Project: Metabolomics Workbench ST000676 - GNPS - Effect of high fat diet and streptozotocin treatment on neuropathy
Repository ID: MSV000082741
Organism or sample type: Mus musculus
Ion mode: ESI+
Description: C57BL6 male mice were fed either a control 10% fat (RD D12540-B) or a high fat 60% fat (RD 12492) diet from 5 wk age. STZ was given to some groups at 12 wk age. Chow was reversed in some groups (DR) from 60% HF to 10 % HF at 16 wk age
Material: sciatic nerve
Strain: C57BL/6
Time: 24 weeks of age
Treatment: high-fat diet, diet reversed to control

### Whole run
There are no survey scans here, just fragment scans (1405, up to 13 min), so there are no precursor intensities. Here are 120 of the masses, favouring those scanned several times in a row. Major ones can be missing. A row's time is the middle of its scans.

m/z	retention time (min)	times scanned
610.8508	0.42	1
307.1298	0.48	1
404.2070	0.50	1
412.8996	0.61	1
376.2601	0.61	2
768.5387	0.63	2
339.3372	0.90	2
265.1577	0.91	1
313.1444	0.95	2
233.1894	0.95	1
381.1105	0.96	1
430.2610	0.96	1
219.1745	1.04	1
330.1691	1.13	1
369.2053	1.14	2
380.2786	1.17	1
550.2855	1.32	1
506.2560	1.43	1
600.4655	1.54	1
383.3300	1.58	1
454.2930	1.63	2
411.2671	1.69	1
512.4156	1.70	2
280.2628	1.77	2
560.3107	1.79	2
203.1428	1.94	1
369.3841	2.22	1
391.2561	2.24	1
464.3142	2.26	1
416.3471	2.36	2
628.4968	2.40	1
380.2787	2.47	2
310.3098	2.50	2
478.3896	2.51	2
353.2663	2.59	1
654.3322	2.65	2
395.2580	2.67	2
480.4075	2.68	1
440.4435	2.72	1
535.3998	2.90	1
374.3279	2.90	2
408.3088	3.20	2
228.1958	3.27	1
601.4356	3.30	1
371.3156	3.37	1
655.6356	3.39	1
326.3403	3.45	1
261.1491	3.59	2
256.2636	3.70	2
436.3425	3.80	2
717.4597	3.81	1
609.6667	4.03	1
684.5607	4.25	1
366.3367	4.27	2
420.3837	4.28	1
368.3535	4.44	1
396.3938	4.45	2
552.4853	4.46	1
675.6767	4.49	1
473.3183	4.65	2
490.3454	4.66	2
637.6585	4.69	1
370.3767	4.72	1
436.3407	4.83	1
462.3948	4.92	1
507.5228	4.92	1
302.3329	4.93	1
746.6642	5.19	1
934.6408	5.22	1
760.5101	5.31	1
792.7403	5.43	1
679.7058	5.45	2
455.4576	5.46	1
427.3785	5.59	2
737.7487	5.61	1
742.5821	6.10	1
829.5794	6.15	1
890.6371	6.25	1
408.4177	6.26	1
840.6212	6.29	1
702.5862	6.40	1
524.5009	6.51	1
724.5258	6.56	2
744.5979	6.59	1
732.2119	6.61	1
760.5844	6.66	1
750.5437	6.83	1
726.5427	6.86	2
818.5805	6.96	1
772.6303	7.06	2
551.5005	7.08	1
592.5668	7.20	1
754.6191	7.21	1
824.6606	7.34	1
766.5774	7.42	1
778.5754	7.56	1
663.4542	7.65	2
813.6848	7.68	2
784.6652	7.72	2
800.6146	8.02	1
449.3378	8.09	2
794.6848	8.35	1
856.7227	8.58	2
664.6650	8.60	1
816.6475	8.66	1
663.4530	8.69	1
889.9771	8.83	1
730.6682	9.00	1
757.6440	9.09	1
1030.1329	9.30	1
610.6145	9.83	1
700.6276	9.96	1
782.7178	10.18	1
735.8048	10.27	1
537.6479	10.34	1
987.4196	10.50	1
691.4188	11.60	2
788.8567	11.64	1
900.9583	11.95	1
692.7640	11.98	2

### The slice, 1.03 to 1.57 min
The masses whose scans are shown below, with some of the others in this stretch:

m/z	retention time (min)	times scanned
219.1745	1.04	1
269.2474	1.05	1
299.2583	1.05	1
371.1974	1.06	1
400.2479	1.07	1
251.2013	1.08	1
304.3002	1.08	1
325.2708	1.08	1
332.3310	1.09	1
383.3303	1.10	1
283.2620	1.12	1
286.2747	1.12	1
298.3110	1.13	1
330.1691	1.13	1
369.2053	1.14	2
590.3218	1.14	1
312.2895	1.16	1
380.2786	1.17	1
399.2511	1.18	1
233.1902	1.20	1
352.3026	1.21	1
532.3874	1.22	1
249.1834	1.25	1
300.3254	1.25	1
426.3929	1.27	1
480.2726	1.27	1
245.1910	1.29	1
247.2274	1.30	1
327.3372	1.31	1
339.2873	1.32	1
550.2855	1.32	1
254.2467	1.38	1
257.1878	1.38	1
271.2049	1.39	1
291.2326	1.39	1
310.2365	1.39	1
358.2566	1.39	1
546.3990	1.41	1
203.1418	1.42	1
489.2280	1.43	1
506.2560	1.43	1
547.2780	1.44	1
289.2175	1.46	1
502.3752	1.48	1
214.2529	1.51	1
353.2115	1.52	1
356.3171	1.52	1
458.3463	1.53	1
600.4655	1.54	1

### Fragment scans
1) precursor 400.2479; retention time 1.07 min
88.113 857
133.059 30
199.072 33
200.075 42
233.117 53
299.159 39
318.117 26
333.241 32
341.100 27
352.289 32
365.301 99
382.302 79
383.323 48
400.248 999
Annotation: Ion formula probably C22H35NNaO4+. Another ion of the same compound would help confirm this. Confidence 0.66.
Fragment ions:
  88.113 C5H14N+
  233.117 C14H17O3+ (C8H18NNaO lost)
  400.248 C22H35NNaO4+ (precursor)

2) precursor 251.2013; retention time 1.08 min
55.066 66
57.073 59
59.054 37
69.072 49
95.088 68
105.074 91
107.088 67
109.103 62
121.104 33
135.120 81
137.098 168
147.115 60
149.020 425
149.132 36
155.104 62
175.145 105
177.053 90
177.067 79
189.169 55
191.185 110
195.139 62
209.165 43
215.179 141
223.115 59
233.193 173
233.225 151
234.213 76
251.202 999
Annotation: The ion is C16H27O2+.

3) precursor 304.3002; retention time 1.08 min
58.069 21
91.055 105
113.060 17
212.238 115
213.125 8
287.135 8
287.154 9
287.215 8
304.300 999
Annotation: [M]+ of C21H38N: Benzododecinium, CCCCCCCCCCCC[N+](C)(C)Cc1ccccc1, or an isomer much like it. Confidence 0.96. Class: Benzene and substituted derivatives.
Fragment ions:
  91.055 C7H7+
  212.238 C14H30N+ (C7H8 lost)
  304.300 C21H38N+ (precursor)

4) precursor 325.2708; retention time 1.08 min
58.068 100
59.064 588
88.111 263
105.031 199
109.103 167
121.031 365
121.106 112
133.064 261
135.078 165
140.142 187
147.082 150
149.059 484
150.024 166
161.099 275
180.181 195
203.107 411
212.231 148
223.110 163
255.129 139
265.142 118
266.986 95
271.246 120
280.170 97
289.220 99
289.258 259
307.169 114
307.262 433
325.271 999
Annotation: Losses from the precursor: H2O to 307.262. Low-mass fragments fit 88.111 C5H14N+.

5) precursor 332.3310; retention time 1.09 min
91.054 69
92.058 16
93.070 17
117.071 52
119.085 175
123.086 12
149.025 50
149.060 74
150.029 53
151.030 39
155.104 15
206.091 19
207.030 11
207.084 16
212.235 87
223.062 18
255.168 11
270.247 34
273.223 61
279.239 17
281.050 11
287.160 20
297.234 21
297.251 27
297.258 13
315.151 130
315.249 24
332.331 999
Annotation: Ion formula probably C23H42N+.

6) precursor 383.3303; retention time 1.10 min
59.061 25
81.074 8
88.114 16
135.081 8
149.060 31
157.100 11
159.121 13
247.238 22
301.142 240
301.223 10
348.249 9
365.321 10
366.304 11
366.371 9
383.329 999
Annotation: Ion formula probably C27H43O+. The call may need more than this one scan.

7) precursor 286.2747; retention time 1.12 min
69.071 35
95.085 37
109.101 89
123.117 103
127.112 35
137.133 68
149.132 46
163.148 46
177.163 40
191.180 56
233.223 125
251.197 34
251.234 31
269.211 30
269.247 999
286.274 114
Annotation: The ion is C17H36NO2+. Confidence 1.00.
Fragment ions:
  109.101 C8H13+
  123.117 C9H15+
  137.133 C10H17+
  149.132 C11H17+
  191.180 C14H23+
  269.247 C17H33O2+ (NH3 lost)
  286.274 C17H36NO2+ (precursor)

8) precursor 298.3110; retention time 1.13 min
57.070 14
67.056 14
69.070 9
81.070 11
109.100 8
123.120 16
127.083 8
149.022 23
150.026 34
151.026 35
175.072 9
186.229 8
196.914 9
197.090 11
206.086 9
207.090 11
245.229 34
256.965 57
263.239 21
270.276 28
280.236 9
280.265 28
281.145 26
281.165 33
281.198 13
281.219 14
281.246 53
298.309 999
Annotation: Ion formula probably C19H40NO+. This scan alone may not settle the call.

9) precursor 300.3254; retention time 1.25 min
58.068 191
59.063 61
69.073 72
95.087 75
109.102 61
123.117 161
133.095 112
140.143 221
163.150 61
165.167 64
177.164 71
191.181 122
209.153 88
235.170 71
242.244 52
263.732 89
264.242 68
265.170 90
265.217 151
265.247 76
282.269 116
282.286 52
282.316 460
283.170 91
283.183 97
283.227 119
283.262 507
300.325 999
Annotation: Ion formula probably C19H42NO+.

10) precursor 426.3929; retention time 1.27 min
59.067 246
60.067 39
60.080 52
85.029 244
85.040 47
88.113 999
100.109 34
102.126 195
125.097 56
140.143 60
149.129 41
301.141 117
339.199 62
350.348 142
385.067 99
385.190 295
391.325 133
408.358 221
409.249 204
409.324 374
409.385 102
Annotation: Low-mass fragments fit 140.143 C9H18N+, 125.097 C8H13O+, 85.029 C4H5O2+, 60.080 C3H10N+. Commonly read as 85.029 (the acylcarnitine marker), though other structures fit.

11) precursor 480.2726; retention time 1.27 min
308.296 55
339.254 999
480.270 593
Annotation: The ion is C22H43NO8P+. Confidence 0.97. Class: Glycerophospholipids.
Fragment ions:
  308.296 C20H38NO+ (C2H5O7P lost)
  339.254 C20H35O4+ (C2H8NO4P lost)
  480.270 C22H43NO8P+ (precursor)

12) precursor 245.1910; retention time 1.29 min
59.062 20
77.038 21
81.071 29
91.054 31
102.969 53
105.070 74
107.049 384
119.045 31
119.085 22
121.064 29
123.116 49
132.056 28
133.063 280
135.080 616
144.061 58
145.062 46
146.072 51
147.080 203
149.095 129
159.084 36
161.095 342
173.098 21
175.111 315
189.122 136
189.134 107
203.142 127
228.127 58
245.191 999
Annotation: The ion is C17H25O+. Confidence 0.98.
Fragment ions:
  81.071 C6H9+ (C11H16O lost)
  91.054 C7H7+ (C10H18O lost)
  105.070 C8H9+ (C9H16O lost)
  107.049 C7H7O+ (C10H18 lost)
  121.064 C8H9O+ (C9H16 lost)
  123.116 C9H15+ (C8H10O lost)
  135.080 C9H11O+ (C8H14 lost)
  147.080 C10H11O+ (C7H14 lost)
  149.095 C10H13O+ (C7H12 lost)
  161.095 C11H13O+ (C6H12 lost)
  175.111 C12H15O+ (C5H10 lost)
  203.142 C14H19O+ (C3H6 lost)
  245.191 C17H25O+ (precursor)

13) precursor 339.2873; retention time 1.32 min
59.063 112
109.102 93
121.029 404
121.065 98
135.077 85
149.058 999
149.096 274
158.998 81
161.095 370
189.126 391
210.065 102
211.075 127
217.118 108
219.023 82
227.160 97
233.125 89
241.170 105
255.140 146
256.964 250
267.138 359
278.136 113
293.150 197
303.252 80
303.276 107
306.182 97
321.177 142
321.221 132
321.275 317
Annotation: Low-mass fragments fit 121.065 C8H9O+, 109.102 C8H13+.

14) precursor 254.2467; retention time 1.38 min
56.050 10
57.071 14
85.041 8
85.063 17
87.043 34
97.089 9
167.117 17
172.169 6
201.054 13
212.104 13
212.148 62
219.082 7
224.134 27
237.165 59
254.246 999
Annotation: Ion formula probably C16H32NO+. This scan alone may not settle the call.

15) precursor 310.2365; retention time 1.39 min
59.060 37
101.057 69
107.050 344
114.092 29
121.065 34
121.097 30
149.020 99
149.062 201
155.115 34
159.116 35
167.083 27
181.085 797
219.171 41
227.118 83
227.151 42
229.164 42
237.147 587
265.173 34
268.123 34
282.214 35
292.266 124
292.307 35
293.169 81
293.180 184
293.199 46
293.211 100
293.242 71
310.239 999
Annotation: Ion formula probably C18H32NO3+.

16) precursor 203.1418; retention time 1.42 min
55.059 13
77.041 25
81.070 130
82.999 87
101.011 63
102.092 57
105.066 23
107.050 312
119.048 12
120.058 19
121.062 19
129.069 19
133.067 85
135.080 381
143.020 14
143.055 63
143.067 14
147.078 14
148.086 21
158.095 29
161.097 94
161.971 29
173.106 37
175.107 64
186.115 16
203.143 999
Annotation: The ion is C14H19O+. Confidence 0.92.
Fragment ions:
  81.070 C6H9+ (C8H10O lost)
  107.050 C7H7O+ (C7H12 lost)
  135.080 C9H11O+ (C5H8 lost)
  161.097 C11H13O+ (C3H6 lost)
  203.143 C14H19O+ (precursor)
Ranked candidates for C14H20O2 [M+H-H2O]+:
  1-(4-ethoxyphenyl)cyclohexan-1-ol, CCOc1ccc(C2(O)CCCCC2)cc1, p=0.27
  something else, p=0.73

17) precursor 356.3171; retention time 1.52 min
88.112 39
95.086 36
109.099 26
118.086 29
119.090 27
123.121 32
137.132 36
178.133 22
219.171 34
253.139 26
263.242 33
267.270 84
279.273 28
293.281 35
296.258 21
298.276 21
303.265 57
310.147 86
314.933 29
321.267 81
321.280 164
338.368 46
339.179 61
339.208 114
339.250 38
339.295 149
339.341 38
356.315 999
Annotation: Ion formula probably C21H42NO3+.

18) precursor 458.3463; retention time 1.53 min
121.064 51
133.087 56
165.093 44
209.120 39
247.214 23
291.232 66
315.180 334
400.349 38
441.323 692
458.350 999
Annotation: C25H48NO6+; most likely C25H44O6 as [M+NH4]+. No structure assigned. Confidence 0.98. Class: Benzene and substituted derivatives.
Fragment ions:
  121.064 C8H9O+
  315.180 C16H27O6+ (C9H21N lost)
  441.323 C25H45O6+ (NH3 lost)
  458.350 C25H48NO6+ (precursor)
Ranked candidates for C25H44O6 [M+NH4]+:
  CCCCCCC(C)(C)c1ccc(OCCOCCOCCOCCOCCO)cc1, p=0.50
  CCCCCCCCCc1ccc(OCCOCCOCCOCCOCCO)cc1, p=0.06
  CCC(C)CCC(CC)c1ccc(OCCOCCOCCOCCOCCO)cc1, p=0.04
  CCCCCC(C)(CC)c1ccc(OCCOCCOCCOCCOCCO)cc1, p=0.04
  something else, p=0.36

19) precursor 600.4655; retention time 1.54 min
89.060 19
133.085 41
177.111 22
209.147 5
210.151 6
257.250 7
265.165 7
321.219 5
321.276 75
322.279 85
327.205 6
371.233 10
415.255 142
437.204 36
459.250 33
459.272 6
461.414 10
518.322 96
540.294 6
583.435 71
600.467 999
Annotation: [M+NH4]+ of C30H62O10; probably Polidocanol, CCCCCCCCCCCCOCCOCCOCCOCCOCCOCCOCCOCCOCCO or a near isomer.

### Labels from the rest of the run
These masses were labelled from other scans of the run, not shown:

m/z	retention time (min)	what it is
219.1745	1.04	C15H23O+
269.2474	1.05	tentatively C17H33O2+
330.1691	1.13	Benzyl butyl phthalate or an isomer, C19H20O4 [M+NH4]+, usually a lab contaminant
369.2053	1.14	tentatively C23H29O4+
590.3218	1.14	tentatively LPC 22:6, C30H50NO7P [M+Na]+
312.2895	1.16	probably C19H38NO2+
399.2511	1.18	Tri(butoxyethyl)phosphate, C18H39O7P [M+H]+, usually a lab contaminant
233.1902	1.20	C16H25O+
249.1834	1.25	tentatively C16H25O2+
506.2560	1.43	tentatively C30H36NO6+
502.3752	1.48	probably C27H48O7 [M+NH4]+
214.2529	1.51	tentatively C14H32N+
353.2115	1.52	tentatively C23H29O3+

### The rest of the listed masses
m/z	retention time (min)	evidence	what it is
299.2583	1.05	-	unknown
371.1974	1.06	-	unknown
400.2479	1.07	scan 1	tentatively C22H35NNaO4+
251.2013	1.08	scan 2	probably C16H27O2+
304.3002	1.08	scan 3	Benzododecinium or an isomer, C21H38N [M]+, usually a lab contaminant
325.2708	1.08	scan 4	unknown
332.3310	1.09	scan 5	tentatively C23H42N+
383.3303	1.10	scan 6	tentatively C27H43O+
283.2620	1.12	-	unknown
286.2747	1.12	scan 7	C17H36NO2+
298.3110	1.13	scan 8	tentatively C19H40NO+
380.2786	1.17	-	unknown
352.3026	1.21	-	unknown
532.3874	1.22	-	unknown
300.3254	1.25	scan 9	tentatively C19H42NO+
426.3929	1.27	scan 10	unknown
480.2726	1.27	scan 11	C22H43NO8P+
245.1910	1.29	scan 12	C17H25O+
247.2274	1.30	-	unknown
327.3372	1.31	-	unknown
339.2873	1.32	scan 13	unknown
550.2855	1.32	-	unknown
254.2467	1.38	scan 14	tentatively C16H32NO+
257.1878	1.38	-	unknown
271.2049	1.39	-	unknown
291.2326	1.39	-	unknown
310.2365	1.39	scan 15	tentatively C18H32NO3+
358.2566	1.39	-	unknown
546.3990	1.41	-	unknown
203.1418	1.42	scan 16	C14H19O+
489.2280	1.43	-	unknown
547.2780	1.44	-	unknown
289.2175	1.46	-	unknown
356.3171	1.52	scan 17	tentatively C21H42NO3+
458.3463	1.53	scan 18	probably C25H44O6 [M+NH4]+
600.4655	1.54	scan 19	likely Polidocanol or an isomer, C30H62O10 [M+NH4]+, usually a lab contaminant